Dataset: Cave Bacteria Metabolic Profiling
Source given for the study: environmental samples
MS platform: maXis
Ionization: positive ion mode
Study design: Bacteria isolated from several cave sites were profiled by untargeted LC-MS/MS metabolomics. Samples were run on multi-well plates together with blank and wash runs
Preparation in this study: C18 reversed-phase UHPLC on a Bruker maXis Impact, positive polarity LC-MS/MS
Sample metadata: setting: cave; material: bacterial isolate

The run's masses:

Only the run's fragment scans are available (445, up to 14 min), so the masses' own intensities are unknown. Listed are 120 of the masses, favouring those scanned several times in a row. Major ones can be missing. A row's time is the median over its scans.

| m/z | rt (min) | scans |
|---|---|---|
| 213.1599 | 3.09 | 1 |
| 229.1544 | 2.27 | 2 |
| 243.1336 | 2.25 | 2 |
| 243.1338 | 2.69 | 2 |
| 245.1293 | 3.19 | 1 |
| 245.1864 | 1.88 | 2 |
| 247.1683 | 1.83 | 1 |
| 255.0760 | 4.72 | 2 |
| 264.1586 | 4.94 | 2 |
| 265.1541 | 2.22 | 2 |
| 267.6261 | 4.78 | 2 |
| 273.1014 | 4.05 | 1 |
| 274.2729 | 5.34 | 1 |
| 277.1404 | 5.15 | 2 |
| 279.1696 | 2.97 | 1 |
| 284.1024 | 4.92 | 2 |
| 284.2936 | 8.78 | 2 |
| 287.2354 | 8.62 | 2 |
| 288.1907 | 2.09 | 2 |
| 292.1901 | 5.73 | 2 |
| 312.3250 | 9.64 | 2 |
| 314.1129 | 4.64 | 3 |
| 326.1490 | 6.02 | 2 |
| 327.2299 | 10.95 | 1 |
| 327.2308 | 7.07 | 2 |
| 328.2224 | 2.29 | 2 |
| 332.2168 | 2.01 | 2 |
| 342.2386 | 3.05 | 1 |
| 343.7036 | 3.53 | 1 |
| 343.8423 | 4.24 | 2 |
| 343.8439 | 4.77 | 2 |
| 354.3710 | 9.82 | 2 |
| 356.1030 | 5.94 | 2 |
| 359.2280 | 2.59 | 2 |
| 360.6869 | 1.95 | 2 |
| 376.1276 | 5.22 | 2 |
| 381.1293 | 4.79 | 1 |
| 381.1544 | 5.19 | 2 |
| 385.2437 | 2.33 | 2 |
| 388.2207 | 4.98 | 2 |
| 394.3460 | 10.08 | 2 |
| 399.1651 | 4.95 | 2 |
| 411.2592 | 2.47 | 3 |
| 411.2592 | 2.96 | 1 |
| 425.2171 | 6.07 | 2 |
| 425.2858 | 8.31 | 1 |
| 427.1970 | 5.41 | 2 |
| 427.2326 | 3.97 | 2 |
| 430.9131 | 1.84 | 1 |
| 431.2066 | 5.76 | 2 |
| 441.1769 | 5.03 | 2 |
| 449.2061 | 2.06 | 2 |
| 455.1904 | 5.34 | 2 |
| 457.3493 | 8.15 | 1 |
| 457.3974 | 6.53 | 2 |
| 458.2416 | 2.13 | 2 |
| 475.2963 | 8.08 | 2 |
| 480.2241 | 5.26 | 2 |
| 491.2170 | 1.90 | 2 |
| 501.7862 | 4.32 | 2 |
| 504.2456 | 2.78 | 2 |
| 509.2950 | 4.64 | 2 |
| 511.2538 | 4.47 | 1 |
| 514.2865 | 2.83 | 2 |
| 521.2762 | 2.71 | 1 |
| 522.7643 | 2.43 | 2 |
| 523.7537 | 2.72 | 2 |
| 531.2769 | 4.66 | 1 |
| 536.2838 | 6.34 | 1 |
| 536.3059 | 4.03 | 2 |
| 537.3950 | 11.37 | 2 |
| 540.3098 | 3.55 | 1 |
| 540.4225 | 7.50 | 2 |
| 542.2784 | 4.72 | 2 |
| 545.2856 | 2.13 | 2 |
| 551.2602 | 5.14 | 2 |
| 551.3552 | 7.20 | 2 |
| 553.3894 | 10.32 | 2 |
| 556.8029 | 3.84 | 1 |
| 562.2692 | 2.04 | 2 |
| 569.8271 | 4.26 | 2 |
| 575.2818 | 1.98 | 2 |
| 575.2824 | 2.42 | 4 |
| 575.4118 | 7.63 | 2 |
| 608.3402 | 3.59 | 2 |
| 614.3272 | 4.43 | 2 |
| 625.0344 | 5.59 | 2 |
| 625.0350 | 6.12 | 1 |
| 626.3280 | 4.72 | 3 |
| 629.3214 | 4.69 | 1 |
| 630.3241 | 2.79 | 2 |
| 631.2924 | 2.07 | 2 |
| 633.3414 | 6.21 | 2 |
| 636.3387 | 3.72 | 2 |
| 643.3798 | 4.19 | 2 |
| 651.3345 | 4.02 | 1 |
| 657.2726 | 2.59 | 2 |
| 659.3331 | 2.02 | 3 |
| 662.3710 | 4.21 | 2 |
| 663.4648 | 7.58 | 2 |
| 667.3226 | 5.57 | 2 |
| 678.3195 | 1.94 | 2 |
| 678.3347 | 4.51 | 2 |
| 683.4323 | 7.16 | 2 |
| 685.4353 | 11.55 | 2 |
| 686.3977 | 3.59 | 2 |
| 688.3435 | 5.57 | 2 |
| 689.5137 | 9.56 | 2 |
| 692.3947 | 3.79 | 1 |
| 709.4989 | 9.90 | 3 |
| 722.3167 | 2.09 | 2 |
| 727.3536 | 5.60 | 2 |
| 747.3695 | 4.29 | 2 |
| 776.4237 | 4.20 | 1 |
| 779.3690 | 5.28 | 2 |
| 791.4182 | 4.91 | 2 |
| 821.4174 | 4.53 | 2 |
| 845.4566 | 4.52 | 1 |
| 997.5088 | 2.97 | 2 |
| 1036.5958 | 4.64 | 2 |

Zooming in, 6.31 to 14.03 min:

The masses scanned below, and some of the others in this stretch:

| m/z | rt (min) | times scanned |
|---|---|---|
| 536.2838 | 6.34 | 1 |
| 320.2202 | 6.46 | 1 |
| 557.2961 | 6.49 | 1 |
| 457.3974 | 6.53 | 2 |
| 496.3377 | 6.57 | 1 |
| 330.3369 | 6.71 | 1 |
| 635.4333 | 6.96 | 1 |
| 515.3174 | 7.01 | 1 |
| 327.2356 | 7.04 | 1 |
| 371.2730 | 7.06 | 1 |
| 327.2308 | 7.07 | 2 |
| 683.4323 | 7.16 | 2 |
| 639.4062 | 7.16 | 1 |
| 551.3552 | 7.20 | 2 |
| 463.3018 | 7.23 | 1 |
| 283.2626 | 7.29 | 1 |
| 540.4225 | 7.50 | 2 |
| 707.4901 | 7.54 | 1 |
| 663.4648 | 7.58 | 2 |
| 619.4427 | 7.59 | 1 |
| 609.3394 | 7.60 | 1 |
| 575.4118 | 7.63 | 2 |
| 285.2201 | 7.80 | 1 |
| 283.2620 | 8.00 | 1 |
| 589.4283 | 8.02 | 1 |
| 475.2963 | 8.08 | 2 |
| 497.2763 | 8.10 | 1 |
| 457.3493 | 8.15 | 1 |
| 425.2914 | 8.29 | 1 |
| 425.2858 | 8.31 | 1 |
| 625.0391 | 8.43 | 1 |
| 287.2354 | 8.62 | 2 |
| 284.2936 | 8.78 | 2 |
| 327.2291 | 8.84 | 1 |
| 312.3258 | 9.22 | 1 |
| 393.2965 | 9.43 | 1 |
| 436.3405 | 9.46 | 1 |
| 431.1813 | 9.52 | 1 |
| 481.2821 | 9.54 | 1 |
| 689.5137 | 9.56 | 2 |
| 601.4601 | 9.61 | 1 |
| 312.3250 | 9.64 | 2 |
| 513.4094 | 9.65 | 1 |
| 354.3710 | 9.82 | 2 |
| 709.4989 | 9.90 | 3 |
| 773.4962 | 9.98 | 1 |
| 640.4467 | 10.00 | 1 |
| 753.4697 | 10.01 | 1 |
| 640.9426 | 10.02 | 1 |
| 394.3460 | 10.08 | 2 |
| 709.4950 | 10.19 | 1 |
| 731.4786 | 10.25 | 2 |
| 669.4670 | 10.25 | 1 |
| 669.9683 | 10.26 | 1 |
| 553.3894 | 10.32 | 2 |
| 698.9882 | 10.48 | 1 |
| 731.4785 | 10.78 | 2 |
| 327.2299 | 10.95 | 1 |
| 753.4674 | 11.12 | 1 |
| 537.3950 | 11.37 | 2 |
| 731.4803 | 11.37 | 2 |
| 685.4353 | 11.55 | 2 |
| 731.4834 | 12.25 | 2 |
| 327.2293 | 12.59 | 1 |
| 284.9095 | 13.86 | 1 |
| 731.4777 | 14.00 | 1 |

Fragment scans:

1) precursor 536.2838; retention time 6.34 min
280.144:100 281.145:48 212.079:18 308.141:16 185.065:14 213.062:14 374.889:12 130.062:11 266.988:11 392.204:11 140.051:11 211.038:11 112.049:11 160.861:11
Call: By mass alone: 112.049 C4H6N3O+.

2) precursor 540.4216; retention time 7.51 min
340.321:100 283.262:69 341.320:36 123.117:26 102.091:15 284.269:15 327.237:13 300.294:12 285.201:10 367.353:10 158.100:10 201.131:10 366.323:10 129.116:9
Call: Ion formula probably C31H58NO6+. A better scan would help confirm this.

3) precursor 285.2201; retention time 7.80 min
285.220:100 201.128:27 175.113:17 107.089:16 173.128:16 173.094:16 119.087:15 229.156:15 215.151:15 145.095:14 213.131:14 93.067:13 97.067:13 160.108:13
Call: Fragments: 229.156 C16H21O+, 201.128 C14H17O+, 175.113 C12H15O+, 119.087 C9H11+. [M+H]+ of C20H28O; best candidate, uncertain: Lynestrenol, C#CC1(O)CCC2C3CCC4=CCCCC4C3CCC21C. Some main peaks are unassigned, so the spectrum may be mixed.

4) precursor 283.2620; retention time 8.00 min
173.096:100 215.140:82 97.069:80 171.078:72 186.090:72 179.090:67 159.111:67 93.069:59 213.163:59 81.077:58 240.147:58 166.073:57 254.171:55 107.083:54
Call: Ion formula probably C18H35O2+. A better scan would help confirm this. Some main peaks are unassigned, so the spectrum may be mixed.

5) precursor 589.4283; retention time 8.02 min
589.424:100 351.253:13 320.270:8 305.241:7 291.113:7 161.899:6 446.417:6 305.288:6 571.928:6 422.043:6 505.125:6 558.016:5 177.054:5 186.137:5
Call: Ion formula probably C30H62NaO9+. Another ion of the same compound would help confirm this.

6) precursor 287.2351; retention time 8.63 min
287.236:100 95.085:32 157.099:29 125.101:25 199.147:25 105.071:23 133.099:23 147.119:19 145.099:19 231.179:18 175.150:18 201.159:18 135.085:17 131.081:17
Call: Assigned ions: 199.147 C15H19+, 105.071 C8H9+, 95.085 C7H11+. The ion is C20H31O+. Some main peaks are unassigned, so the spectrum may be mixed.

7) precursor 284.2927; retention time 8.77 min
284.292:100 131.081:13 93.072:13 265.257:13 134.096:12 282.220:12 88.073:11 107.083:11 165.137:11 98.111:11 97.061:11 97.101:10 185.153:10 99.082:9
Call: Ion formula probably C18H38NO+. A better scan would help confirm this.

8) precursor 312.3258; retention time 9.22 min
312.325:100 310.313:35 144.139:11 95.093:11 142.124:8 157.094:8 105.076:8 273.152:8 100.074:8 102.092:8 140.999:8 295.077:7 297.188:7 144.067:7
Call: By mass alone: 142.124 C8H16NO+.

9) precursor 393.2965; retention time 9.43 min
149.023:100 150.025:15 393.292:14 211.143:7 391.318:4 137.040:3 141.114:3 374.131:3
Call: Ion formula probably C24H41O4+. Possibly formed in the source.

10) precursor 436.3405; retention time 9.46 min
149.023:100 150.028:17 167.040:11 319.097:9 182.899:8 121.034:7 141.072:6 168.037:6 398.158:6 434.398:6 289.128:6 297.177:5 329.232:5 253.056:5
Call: Assigned product ions: 149.023 C8H5O3+, 141.072 C11H9+. Ion formula probably C26H46NO4+.

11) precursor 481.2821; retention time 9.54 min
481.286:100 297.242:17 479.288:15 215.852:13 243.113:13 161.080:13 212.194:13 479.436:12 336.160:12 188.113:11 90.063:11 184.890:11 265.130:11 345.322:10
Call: The ion is C28H43NaO3P+. Another ion of the same compound would help confirm this.

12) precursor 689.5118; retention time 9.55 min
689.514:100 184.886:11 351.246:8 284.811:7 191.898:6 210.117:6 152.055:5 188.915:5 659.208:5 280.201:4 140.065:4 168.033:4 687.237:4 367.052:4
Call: Ion formula probably C38H74O8P+. A better scan would help confirm this.

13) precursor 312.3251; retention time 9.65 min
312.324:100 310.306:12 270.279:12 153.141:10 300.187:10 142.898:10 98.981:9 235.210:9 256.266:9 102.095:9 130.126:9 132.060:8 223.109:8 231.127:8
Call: Ion formula probably C20H42NO+. A better scan would help confirm this.

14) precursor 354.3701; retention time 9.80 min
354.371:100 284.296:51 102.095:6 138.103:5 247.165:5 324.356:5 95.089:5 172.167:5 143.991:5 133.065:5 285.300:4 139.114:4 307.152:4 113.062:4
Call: C23H48NO+; most likely C23H47NO as [M+H]+. No structure assigned.

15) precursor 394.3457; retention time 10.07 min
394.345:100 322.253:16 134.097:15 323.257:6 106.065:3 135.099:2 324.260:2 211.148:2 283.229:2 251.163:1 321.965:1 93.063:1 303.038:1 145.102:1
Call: Peaks explained: 322.253 C23H32N+, 211.148 C16H19+, 134.097 C9H12N+, 106.065 C7H8N+. [M+H]+ of C28H43N; best candidate, uncertain: DODPA, CC(C)(C)CC(C)(C)c1ccc(Nc2ccc(C(C)(C)CC(C)(C)C)cc2)cc1. Class: Benzene and substituted derivatives.
Ranked candidates for C28H43N [M+H]+: DODPA, CC(C)(C)CC(C)(C)c1ccc(Nc2ccc(C(C)(C)CC(C)(C)C)cc2)cc1 (0.52); CCC(C)CC(C)(C)c1ccc(Nc2ccc(C(C)(C)CC(C)(C)C)cc2)cc1 (0.06); not listed (0.42)

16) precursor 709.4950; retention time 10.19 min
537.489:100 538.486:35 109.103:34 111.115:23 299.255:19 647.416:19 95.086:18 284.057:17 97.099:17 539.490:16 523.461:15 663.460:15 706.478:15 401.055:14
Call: Ion formula probably C37H74O10P+. A better scan would help confirm this.

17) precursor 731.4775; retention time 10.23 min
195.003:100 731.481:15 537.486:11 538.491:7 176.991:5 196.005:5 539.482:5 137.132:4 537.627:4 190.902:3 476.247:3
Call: Ion formula probably C37H73NaO10P+.

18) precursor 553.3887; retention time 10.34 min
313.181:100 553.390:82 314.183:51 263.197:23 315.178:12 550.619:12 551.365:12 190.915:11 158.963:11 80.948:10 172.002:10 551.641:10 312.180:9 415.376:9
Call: Tentatively vitamin e succinate, Cc1c(C)c2c(c(C)c1OC(=O)CCC(=O)O)CCC(C)(CCCC(C)CCCC(C)CCCC(C)C)O2 or a related isomer (C33H54O5, [M+Na]+). A better scan would help confirm this.

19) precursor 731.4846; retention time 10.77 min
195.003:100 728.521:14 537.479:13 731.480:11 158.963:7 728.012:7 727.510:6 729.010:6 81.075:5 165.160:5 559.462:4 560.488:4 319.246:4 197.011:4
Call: Ion formula probably C37H73NaO10P+.

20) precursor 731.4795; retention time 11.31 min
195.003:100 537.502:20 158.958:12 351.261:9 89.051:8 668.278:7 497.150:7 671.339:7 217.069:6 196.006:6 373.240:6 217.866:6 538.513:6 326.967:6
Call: Ion formula probably C37H73NaO10P+.

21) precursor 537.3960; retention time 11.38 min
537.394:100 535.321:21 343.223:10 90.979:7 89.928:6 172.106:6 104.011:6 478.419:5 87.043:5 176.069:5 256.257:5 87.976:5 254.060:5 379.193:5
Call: By mass alone: 87.043 C4H7O2+.

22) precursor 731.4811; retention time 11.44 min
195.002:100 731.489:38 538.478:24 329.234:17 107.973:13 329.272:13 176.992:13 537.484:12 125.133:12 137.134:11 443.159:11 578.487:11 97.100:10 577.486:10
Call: Assigned ions: 329.272 C19H37O4+, 195.002 C3H9NaO6P+, 176.992 C3H7NaO5P+. Ion formula probably C37H73NaO10P+.

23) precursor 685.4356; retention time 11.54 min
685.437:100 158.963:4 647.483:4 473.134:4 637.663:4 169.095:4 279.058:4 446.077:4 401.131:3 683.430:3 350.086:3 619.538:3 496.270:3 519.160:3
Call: Ion formula probably C42H63NaO4P+. Another ion of the same compound would help confirm this.

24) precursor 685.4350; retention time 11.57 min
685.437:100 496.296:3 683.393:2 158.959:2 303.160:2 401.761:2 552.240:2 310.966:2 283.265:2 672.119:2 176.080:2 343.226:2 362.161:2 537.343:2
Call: The ion is C42H63NaO4P+. Another ion of the same compound would help confirm this.

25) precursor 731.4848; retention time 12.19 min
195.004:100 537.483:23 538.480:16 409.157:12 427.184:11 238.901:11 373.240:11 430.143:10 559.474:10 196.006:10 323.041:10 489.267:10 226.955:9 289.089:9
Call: Peaks explained: 409.157 C15H31NaO9P+, 373.240 C23H33O4+, 226.955 C2H5NaO9P+. Ion formula probably C37H73NaO10P+.

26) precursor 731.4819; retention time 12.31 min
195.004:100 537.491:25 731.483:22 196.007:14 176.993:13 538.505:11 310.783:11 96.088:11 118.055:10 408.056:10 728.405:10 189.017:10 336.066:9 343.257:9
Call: C37H73NaO10P+; most likely C37H73O10P as [M+Na]+. No structure assigned.

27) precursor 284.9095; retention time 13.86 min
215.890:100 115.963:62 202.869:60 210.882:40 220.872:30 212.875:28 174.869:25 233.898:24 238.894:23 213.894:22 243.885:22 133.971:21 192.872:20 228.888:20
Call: Reads as inorganic or metal-containing ion. A better scan would help confirm this.

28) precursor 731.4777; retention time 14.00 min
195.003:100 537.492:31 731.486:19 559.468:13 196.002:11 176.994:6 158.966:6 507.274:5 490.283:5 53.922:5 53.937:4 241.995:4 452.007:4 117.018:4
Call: Ion formula probably C37H73NaO10P+.

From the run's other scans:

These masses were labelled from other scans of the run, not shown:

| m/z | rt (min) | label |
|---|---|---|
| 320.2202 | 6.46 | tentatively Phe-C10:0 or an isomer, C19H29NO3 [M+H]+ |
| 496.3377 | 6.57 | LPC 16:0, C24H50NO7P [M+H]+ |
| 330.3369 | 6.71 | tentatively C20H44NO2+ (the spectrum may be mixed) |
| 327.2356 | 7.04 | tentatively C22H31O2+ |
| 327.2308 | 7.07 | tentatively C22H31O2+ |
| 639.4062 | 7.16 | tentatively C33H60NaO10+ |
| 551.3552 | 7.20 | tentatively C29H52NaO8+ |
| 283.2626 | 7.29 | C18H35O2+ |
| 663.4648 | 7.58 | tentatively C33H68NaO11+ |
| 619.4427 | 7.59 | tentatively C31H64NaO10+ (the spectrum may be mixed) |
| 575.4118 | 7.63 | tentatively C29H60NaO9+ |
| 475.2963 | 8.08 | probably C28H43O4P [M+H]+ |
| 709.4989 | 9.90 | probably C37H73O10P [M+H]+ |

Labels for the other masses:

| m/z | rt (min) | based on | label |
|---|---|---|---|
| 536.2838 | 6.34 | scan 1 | not assigned |
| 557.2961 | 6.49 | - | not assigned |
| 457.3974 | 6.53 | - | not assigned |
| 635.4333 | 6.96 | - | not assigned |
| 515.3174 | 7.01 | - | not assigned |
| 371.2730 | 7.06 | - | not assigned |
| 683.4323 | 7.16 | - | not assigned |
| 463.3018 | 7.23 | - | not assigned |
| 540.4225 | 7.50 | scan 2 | tentatively C31H58NO6+ |
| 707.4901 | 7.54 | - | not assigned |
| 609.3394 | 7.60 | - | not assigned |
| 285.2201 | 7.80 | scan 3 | tentatively Lynestrenol, C20H28O [M+H]+ (the spectrum may be mixed) |
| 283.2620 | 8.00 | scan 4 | tentatively C18H35O2+ (the spectrum may be mixed) |
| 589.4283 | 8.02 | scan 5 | tentatively C30H62NaO9+ |
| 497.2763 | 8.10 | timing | probably [M+Na]+ of the molecule that gives 475.2963 (C28H43O4P) |
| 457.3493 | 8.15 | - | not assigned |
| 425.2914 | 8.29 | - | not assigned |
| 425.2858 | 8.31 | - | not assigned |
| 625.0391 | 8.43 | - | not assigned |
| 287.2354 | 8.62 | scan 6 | probably C20H31O+ (the spectrum may be mixed) |
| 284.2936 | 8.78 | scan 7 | tentatively C18H38NO+ |
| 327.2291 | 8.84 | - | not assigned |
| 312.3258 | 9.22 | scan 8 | not assigned |
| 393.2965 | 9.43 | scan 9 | tentatively C24H41O4+ |
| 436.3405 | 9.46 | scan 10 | tentatively C26H46NO4+ |
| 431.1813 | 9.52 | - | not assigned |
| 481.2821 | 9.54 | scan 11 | probably C28H43NaO3P+ |
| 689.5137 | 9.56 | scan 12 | tentatively C38H74O8P+ |
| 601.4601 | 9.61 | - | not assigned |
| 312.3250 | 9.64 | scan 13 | tentatively C20H42NO+ |
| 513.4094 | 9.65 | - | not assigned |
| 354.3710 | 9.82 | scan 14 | probably C23H47NO [M+H]+ |
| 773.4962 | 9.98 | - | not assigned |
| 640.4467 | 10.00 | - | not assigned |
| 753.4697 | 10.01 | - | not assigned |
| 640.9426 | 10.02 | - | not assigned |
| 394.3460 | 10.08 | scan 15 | tentatively DODPA, C28H43N [M+H]+, usually a lab contaminant |
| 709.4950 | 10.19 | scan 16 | tentatively C37H74O10P+ |
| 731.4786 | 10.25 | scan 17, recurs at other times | tentatively C37H73NaO10P+ (perhaps background, or a peak's tail) |
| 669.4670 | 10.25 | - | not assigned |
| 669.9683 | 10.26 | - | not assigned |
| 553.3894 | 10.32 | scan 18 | tentatively vitamin e succinate or an isomer, C33H54O5 [M+Na]+ |
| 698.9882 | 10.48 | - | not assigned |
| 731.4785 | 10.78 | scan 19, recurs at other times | tentatively C37H73NaO10P+ (perhaps background, or a peak's tail) |
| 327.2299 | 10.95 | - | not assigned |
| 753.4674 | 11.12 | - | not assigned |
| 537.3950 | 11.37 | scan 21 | not assigned |
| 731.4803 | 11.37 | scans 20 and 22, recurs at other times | tentatively C37H73NaO10P+ (perhaps background, or a peak's tail) |
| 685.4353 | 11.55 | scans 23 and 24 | tentatively C42H63NaO4P+ |
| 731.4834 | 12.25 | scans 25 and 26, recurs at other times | probably C37H73O10P [M+Na]+ (perhaps background, or a peak's tail) |
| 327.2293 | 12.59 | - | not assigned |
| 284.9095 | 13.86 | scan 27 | probably an inorganic or metal-containing ion |
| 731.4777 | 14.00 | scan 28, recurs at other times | tentatively C37H73NaO10P+ (perhaps background, or a peak's tail) |

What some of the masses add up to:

- At 8.08 min, 2 masses probably come from one molecule, C28H43O4P: 475.2963 [M+H]+ and 497.2763 [M+Na]+.